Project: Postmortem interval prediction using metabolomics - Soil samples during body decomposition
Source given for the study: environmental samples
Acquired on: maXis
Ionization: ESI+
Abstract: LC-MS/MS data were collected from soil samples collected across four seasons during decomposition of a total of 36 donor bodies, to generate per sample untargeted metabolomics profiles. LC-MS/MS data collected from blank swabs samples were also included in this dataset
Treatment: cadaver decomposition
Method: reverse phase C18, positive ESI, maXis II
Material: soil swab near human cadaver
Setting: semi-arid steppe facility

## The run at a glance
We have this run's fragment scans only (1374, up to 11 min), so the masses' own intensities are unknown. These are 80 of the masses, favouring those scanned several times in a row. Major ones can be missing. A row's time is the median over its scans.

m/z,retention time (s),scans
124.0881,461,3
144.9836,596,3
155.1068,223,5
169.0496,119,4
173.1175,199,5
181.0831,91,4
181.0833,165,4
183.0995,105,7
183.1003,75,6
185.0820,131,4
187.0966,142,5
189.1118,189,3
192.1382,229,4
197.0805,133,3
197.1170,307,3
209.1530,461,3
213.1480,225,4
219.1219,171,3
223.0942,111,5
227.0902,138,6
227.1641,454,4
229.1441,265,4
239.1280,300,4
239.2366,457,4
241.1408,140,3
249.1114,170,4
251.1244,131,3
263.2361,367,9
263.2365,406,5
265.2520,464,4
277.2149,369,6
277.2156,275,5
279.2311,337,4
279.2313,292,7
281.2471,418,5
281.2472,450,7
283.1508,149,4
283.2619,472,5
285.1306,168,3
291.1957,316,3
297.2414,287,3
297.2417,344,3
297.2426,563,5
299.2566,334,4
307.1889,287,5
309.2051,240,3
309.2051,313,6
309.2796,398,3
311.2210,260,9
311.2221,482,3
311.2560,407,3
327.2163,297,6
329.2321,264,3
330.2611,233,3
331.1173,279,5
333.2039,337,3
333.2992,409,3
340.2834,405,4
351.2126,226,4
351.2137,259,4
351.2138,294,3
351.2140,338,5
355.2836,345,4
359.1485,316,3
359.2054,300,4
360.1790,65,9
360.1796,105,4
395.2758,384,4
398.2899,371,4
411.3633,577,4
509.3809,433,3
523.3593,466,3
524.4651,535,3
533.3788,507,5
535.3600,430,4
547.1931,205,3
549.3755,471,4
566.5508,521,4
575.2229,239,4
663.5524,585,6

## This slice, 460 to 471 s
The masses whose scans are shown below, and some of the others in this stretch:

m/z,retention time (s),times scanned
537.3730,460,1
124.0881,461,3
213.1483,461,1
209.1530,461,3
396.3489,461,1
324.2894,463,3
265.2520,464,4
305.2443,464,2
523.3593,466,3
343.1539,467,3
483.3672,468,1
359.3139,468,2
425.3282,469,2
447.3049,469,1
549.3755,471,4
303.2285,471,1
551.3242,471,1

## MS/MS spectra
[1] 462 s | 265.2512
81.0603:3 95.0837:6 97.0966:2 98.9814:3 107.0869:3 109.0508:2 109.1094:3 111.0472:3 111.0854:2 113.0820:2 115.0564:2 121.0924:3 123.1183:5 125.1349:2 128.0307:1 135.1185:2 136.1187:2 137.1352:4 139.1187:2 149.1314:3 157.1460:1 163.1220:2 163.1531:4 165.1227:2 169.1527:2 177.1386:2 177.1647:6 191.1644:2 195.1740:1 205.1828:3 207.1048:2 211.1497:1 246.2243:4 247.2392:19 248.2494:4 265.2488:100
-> Tentative formulas, best first: C18H33O+ 0.89. Assuming C18H33O+: assigned product ions: 247.2392 C18H31+, 195.1740 C13H23O+, 177.1647 C13H21+, 149.1314 C11H17+, 135.1185 C10H15+, 123.1183 C9H15+, 107.0869 C8H11+, 95.0837 C7H11+. Neutral losses: H2O to 247.2392.

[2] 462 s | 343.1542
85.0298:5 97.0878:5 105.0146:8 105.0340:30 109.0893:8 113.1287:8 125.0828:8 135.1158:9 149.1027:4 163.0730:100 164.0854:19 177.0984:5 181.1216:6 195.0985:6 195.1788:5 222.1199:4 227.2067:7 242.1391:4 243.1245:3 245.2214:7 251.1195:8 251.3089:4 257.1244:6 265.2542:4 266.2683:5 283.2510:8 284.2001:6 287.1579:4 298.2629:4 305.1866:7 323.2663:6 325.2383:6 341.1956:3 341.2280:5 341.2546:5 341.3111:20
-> Tentative composition C20H23O5+. Some main peaks are unassigned, so the spectrum may be mixed.

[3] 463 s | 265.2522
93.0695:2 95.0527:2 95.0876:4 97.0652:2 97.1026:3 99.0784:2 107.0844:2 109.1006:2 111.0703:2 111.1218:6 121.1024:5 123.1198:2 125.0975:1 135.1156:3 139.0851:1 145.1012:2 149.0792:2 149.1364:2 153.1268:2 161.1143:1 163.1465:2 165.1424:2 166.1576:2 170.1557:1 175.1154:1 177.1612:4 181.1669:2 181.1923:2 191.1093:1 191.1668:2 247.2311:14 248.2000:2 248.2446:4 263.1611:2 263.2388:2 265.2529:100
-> The ion is C18H33O+. A better scan would help confirm this.

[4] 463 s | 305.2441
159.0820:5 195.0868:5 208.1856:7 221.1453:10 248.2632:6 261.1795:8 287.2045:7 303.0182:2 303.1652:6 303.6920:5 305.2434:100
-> Tentative composition C18H34NaO2+. Another ion of the same compound would help confirm this.

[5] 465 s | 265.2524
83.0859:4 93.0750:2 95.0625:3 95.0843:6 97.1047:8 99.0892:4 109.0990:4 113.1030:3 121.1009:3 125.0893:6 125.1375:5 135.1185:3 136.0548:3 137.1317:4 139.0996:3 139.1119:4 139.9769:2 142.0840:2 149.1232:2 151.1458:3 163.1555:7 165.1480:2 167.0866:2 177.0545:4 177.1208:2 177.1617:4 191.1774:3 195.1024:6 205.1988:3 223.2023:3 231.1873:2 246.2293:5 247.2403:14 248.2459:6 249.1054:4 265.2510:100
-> The ion is C18H33O+.

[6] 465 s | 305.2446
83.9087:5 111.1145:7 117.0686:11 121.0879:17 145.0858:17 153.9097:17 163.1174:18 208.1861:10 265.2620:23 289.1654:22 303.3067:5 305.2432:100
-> The ion is C18H34NaO2+. Another ion of the same compound would help confirm this.

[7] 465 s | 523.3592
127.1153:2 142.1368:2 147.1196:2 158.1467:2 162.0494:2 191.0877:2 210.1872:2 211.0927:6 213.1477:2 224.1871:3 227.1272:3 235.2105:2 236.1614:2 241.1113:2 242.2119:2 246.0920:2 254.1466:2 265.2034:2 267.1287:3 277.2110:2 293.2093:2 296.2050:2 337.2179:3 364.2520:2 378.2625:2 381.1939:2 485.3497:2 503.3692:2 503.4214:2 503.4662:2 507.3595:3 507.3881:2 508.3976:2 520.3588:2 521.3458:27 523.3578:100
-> The ion is C28H52NaO7+. Another ion of the same compound would help confirm this.

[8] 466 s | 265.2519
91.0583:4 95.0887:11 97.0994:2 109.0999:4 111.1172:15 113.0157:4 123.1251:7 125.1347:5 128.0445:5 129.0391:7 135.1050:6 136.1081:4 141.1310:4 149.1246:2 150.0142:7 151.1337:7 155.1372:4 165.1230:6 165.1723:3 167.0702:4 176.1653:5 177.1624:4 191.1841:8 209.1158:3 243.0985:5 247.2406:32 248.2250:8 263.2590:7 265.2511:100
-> Tentative composition C18H33O+.

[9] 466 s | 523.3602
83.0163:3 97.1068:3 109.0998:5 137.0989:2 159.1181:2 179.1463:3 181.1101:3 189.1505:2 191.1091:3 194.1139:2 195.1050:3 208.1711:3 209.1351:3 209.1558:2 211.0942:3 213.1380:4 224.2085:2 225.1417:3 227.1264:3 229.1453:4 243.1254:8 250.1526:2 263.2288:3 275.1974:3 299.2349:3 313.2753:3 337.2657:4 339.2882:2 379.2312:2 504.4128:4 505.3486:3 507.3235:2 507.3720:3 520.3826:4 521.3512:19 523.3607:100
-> The ion is C28H52NaO7+. Another ion of the same compound would help confirm this.

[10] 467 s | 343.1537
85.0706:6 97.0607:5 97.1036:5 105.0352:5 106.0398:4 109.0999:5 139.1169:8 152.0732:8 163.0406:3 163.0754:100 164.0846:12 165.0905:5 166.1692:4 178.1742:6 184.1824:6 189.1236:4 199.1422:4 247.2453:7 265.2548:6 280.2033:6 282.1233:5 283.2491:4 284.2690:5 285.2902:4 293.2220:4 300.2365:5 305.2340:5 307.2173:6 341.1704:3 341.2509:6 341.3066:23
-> [M+H]+ of C20H22O5, probably Di(propylene glycol) dibenzoate, CC(COCC(C)OC(=O)c1ccccc1)OC(=O)c1ccccc1. Confidence 0.83.
Structure candidates for C20H22O5 [M+H]+, most likely first: Di(propylene glycol) dibenzoate, CC(COCC(C)OC(=O)c1ccccc1)OC(=O)c1ccccc1: 83%; 2-(2-benzoyloxypropoxy)propyl benzoate, CC(COC(=O)c1ccccc1)OCC(C)OC(=O)c1ccccc1: 4%; other: 13%
Peak assignments: 163.0754 C10H11O2+ from *CC(C)OC(=O)c1ccccc1; 109.0999 C8H13+; 105.0352 C7H5O+ benzoyl

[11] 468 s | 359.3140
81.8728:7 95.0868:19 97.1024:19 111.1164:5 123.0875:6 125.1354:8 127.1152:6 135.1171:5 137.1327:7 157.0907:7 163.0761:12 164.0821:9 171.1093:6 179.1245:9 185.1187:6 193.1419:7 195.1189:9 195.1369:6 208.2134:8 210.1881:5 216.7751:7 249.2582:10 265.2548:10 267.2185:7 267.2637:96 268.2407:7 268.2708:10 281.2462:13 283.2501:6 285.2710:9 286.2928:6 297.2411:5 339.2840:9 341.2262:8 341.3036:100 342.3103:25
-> Ion C21H43O4+, likely [M+H]+ of C21H42O4; structure open. Confidence 0.82. Likely class: Glycerolipids.
Peak assignments: 341.3036 C21H41O3+ (H2O lost); 297.2411 C18H33O3+; 281.2462 C18H33O2+; 265.2548 C18H33O+; 249.2582 C18H33+; 195.1369 C12H19O2+; 193.1419 C9H21O4+ (C12H22 lost); 185.1187 C10H17O3+; 137.1327 C10H17+; 135.1171 C10H15+; 111.1164 C8H15+; 97.1024 C7H13+; 95.0868 C7H11+

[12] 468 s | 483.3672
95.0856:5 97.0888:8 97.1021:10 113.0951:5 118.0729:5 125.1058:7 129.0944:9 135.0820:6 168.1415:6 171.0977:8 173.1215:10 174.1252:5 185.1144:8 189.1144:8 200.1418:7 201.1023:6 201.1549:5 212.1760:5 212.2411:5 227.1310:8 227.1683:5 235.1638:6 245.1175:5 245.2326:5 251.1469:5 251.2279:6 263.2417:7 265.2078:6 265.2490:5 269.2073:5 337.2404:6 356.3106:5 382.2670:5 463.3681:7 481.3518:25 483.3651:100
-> Tentative composition C28H51O6+. Another ion of the same compound would help confirm this.

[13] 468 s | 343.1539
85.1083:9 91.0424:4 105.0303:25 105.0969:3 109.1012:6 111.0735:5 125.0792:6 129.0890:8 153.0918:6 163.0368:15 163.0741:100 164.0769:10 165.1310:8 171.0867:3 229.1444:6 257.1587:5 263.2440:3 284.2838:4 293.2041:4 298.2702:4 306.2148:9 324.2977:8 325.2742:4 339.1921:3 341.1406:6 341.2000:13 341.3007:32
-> [M+H]+ of C20H22O5; best candidate, uncertain: Di(propylene glycol) dibenzoate, CC(COCC(C)OC(=O)c1ccccc1)OC(=O)c1ccccc1. Confidence 0.63.
Structure candidates for C20H22O5 [M+H]+, most likely first: Di(propylene glycol) dibenzoate, CC(COCC(C)OC(=O)c1ccccc1)OC(=O)c1ccccc1: 63%; 2-(2-benzoyloxypropoxy)propyl benzoate, CC(COC(=O)c1ccccc1)OCC(C)OC(=O)c1ccccc1: 8%; 3-(3-benzoyloxypropoxy)propyl benzoate, O=C(OCCCOCCCOC(=O)c1ccccc1)c1ccccc1: 6%; other: 23%
Peak assignments: 163.0741 C10H11O2+ (C10H12O3 lost); 153.0918 C9H13O2+ (C11H10O3 lost); 129.0890 C7H13O2+; 109.1012 C8H13+

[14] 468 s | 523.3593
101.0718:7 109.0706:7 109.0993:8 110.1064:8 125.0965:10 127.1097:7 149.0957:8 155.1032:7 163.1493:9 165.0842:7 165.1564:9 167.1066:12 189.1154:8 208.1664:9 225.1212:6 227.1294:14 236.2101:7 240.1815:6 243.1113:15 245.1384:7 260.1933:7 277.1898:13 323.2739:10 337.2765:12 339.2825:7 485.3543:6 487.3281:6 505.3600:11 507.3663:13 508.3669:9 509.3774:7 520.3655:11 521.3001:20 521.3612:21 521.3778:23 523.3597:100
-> The ion is C28H52NaO7+. Another ion of the same compound would help confirm this.

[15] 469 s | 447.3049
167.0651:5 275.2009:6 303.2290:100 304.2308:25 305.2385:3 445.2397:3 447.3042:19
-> Tentative composition C25H44NaO5+. Confidence 0.64.

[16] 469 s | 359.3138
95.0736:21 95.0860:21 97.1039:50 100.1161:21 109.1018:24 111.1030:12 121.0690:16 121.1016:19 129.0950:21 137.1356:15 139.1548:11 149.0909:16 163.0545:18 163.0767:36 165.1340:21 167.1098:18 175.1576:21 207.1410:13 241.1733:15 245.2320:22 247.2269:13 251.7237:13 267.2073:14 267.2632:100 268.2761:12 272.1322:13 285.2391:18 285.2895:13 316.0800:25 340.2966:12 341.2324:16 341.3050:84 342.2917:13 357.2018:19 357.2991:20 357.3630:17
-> Tentative composition C21H43O4+. Some main peaks are unassigned, so the spectrum may be mixed.

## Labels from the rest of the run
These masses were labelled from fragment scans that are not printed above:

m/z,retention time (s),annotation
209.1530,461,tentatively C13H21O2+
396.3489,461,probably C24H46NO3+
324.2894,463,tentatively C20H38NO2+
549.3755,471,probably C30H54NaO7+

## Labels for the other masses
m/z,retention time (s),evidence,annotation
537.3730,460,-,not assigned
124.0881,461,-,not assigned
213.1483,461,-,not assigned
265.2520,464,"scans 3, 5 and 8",probably C18H33O+
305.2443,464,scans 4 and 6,tentatively C18H34NaO2+
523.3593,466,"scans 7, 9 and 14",probably C28H52NaO7+
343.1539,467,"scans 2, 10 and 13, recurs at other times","likely Di(propylene glycol) dibenzoate, C20H22O5 [M+H]+, usually a lab contaminant (perhaps background, or a peak's tail)"
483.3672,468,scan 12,tentatively C28H51O6+
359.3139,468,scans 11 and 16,probably C21H42O4 [M+H]+
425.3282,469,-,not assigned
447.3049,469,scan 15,tentatively C25H44NaO5+
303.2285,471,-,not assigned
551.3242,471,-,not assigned